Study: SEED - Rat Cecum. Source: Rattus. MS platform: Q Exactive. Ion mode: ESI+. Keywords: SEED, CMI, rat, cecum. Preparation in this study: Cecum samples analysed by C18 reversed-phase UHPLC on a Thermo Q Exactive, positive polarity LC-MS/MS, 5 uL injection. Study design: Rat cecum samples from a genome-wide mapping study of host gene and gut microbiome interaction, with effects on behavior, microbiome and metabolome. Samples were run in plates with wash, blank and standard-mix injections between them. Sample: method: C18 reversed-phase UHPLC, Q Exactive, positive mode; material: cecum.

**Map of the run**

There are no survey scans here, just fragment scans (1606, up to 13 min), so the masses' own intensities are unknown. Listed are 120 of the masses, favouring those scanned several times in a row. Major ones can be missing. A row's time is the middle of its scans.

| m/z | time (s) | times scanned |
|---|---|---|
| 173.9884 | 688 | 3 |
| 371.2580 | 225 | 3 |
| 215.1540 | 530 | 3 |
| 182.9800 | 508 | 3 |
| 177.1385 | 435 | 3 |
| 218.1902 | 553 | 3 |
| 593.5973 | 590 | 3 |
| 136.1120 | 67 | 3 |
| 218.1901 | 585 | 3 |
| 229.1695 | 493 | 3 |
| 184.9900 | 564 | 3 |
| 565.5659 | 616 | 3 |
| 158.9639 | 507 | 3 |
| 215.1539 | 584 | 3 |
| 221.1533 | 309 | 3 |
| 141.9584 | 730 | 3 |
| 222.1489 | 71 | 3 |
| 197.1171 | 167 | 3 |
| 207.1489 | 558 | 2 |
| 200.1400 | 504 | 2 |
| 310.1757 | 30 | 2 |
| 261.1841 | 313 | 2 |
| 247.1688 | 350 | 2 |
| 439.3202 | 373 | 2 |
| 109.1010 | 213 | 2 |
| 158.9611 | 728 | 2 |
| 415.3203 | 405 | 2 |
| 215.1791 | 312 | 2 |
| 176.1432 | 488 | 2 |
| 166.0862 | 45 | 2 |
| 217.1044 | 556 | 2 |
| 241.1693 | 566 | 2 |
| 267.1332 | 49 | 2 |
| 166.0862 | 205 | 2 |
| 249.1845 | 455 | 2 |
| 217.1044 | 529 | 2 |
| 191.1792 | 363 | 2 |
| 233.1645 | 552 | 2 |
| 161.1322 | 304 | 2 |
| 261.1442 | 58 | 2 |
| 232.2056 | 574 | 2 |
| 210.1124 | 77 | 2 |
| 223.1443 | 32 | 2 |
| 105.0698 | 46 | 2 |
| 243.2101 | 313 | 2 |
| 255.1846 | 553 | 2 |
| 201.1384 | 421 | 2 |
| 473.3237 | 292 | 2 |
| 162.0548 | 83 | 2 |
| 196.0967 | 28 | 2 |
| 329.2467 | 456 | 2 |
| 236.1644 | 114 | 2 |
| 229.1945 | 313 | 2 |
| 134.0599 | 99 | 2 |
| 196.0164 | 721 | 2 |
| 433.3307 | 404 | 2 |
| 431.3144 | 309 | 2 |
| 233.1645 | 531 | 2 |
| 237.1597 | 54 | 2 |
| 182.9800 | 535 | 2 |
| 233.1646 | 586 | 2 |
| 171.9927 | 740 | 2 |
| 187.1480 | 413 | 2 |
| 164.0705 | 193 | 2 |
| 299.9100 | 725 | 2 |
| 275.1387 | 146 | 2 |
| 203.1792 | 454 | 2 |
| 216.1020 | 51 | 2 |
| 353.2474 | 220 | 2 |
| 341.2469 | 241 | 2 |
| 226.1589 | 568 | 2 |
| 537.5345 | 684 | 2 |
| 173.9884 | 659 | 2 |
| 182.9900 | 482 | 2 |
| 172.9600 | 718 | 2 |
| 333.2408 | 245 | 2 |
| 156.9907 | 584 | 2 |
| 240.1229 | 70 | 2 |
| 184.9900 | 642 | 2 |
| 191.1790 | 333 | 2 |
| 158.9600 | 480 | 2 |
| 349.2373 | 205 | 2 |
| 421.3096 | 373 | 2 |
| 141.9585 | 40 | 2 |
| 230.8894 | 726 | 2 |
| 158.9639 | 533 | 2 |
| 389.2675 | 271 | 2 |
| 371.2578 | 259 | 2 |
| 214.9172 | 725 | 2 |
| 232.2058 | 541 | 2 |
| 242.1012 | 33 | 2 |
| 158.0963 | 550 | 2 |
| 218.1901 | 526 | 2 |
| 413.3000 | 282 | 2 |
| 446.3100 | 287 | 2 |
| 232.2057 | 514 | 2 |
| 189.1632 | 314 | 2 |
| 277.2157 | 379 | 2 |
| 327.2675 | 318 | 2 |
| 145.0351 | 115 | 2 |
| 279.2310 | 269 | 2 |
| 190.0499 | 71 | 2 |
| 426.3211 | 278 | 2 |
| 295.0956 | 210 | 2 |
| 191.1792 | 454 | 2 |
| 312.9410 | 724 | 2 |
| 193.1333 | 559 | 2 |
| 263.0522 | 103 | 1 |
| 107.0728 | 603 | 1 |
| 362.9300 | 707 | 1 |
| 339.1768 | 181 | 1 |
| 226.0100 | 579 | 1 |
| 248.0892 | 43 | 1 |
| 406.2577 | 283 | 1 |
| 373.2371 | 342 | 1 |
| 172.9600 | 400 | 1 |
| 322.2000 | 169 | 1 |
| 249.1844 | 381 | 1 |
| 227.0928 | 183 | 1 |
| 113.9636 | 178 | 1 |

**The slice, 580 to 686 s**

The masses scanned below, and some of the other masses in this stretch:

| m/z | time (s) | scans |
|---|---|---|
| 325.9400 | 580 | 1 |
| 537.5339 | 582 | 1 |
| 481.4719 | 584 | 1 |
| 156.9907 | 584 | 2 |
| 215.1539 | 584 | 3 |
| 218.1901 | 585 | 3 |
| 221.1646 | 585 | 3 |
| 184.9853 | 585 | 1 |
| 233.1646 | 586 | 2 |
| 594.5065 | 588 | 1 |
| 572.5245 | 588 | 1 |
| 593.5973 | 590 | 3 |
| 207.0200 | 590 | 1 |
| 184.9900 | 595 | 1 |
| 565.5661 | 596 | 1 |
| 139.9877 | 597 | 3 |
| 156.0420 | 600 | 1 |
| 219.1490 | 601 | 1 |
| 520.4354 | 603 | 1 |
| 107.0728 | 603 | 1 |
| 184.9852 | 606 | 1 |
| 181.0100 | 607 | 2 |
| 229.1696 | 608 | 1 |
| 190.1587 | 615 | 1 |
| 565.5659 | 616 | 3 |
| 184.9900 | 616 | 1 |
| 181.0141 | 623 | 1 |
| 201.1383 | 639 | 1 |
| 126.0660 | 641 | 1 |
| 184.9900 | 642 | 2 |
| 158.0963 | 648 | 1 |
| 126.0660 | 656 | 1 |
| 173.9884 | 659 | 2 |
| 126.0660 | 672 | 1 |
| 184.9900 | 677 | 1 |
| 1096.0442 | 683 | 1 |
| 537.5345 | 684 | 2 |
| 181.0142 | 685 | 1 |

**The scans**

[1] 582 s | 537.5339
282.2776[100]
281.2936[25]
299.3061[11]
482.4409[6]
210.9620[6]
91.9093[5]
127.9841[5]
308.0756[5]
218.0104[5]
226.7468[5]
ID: [M+H]+ of C34H68N2O2; probably N-[2-(hexadecanoylamino)ethyl]hexadecanamide, CCCCCCCCCCCCCCCC(=O)NCCNC(=O)CCCCCCCCCCCCCCC or a near isomer. Confidence 0.70. Class: Fatty Acyls.
Annotated peaks: 299.3061: C18H39N2O+; 282.2776: C18H36NO+; 281.2936: C18H37N2+

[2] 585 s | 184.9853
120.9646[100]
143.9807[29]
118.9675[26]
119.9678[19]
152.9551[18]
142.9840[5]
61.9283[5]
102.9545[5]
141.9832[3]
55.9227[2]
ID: Reads as inorganic or metal-containing ion. Confidence 0.80.

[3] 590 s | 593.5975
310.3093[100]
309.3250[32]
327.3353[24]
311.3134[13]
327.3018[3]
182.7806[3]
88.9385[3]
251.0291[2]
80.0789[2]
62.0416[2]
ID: [M+H]+ of C38H76N2O2; probably CCCCCCCCCCCCCCCCCC(=O)NCCNC(=O)CCCCCCCCCCCCCCCCC or a near isomer. Confidence 0.75. Class: Fatty Acyls.
Annotated peaks: 327.3353: C20H43N2O+; 310.3093: C20H40NO+; 309.3250: C20H41N2+

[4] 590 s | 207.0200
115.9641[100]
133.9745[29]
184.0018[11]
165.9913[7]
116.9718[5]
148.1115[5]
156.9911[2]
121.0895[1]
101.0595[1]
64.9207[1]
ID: Reads as inorganic or metal-containing ion. This scan alone may not settle the call. Confidence 0.78.

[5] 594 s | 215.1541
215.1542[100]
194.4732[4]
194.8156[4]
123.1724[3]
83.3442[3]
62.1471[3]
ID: Ion formula probably C14H19N2+. Another ion of the same compound would help confirm this.

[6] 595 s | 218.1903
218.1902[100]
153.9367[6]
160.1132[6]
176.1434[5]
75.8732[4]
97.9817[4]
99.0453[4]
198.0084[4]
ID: Ion formula C15H24N+; adduct and structure open. This scan alone may not settle the call.

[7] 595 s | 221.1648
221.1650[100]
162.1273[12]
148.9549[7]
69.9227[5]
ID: C13H21N2O+; most likely C13H20N2O as [M+H]+. No structure assigned.

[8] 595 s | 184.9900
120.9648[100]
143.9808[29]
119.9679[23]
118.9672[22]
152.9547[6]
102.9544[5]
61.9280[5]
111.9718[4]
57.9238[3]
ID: Reads as inorganic or metal-containing ion. Confidence 0.80.

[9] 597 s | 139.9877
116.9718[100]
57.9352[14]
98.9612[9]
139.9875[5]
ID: Reads as inorganic or metal-containing ion. Confidence 0.80.

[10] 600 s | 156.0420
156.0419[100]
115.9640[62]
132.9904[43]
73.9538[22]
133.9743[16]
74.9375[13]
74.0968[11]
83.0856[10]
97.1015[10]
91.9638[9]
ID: Reads as inorganic or metal-containing ion. Confidence 0.80.

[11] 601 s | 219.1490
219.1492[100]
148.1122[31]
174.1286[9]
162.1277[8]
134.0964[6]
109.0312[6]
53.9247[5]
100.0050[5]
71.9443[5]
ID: C13H19N2O+; most likely C13H18N2O as [M+H]+. No structure assigned. Confidence 0.84.
Annotated peaks: 219.1492: C13H19N2O+ (precursor); 162.1277: C11H16N+ (C2H3NO lost); 148.1122: C10H14N+ (C3H5NO lost); 134.0964: C9H12N+ (C4H7NO lost)

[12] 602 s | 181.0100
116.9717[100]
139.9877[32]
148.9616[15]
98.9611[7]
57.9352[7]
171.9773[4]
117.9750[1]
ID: Reads as inorganic or metal-containing ion. Confidence 0.80.

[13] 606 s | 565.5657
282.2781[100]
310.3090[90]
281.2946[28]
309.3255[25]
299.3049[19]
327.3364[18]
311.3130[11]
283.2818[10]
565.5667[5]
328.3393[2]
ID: [M+H]+ of C36H72N2O2; probably N-[2-(hexadecanoylamino)ethyl]octadecanamide, CCCCCCCCCCCCCCCCCC(=O)NCCNC(=O)CCCCCCCCCCCCCCC or a near isomer. Confidence 0.73. Class: Fatty Acyls.
Annotated peaks: 565.5667: C36H73N2O2+ (precursor); 327.3364: C20H43N2O+; 310.3090: C20H40NO+; 309.3255: C20H41N2+; 299.3049: C18H39N2O+; 282.2781: C18H36NO+; 281.2946: C18H37N2+

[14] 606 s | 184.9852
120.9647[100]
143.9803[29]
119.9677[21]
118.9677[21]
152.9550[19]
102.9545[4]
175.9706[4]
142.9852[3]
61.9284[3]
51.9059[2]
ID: Reads as inorganic or metal-containing ion. Confidence 0.80.

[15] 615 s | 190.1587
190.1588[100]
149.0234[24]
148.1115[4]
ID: Ion formula C13H20N+; adduct and structure open. This scan alone may not settle the call.

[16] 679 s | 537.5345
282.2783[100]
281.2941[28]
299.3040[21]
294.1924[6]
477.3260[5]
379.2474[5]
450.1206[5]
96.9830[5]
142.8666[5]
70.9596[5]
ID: [M+H]+ of C34H68N2O2; probably N-[2-(hexadecanoylamino)ethyl]hexadecanamide, CCCCCCCCCCCCCCCC(=O)NCCNC(=O)CCCCCCCCCCCCCCC or a near isomer. Confidence 0.71. Class: Fatty Acyls.
Annotated peaks: 299.3040: C18H39N2O+; 282.2783: C18H36NO+; 281.2941: C18H37N2+

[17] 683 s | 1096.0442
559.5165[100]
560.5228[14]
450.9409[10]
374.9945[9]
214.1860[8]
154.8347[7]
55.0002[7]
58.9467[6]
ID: Elutes with scan 16, and together they fit one molecule, C34H68N2O2, as [M+H]+ there and [2M+Na]+ here. The ion is then C68H136N4NaO4+.

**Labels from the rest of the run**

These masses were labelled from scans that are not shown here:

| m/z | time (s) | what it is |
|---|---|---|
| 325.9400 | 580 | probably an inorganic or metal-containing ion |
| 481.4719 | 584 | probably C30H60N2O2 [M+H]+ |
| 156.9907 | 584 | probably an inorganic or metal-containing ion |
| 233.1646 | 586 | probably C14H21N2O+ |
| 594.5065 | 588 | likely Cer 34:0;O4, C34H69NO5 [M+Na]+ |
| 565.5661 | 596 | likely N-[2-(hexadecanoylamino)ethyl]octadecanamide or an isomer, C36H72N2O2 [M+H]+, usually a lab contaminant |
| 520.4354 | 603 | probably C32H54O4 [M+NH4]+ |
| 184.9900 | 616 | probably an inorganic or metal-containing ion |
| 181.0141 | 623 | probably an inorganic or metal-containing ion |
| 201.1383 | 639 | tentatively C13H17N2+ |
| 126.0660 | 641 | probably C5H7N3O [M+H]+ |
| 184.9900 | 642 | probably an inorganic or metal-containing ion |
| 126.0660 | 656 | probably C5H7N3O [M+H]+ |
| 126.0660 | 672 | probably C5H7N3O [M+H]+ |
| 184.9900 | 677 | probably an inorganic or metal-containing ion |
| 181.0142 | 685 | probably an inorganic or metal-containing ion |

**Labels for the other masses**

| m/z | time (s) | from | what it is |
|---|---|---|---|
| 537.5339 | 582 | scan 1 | likely N-[2-(hexadecanoylamino)ethyl]hexadecanamide or an isomer, C34H68N2O2 [M+H]+, usually a lab contaminant |
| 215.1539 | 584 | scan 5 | tentatively C14H19N2+ |
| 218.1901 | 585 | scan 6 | probably C15H24N+ |
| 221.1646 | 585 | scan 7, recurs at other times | probably C13H20N2O [M+H]+ (perhaps background, or a peak's tail) |
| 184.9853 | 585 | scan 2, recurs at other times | probably an inorganic or metal-containing ion (perhaps background, or a peak's tail) |
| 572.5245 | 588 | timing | probably [M+H]+ of the molecule that gives 594.5065 (likely Cer 34:0;O4) |
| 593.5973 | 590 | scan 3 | likely CCCCCCCCCCCCCCCCCC(=O)NCCNC(=O)CCCCCCCCCCCCCCCCC or an isomer, C38H76N2O2 [M+H]+, usually a lab contaminant |
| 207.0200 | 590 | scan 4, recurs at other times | probably an inorganic or metal-containing ion (perhaps background, or a peak's tail) |
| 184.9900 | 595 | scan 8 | probably an inorganic or metal-containing ion |
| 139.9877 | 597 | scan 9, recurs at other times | probably an inorganic or metal-containing ion (perhaps background, or a peak's tail) |
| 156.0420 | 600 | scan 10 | probably an inorganic or metal-containing ion |
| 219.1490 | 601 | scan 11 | probably C13H18N2O [M+H]+ |
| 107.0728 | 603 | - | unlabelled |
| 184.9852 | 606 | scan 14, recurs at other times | probably an inorganic or metal-containing ion (perhaps background, or a peak's tail) |
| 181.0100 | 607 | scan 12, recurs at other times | probably an inorganic or metal-containing ion (perhaps background, or a peak's tail) |
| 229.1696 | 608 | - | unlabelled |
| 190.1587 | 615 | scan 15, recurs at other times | probably C13H20N+ (perhaps background, or a peak's tail) |
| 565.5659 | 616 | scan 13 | likely N-[2-(hexadecanoylamino)ethyl]octadecanamide or an isomer, C36H72N2O2 [M+H]+, usually a lab contaminant |
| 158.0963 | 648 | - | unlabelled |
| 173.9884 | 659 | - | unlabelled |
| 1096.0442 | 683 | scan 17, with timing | probably [2M+Na]+ of the molecule that gives 537.5345 (likely N-[2-(hexadecanoylamino)ethyl]hexadecanamide or an isomer), usually a lab contaminant |
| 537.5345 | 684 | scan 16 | likely N-[2-(hexadecanoylamino)ethyl]hexadecanamide or an isomer, C34H68N2O2 [M+H]+, usually a lab contaminant |

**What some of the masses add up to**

- At 588 s, 2 masses probably come from one molecule, likely Cer 34:0;O4 (C34H69NO5): 594.5065 [M+Na]+ and 572.5245 [M+H]+.
- At 684 s, 2 masses probably come from one molecule, likely N-[2-(hexadecanoylamino)ethyl]hexadecanamide or an isomer (C34H68N2O2), usually a lab contaminant: 537.5345 [M+H]+ and 1096.0442 [2M+Na]+.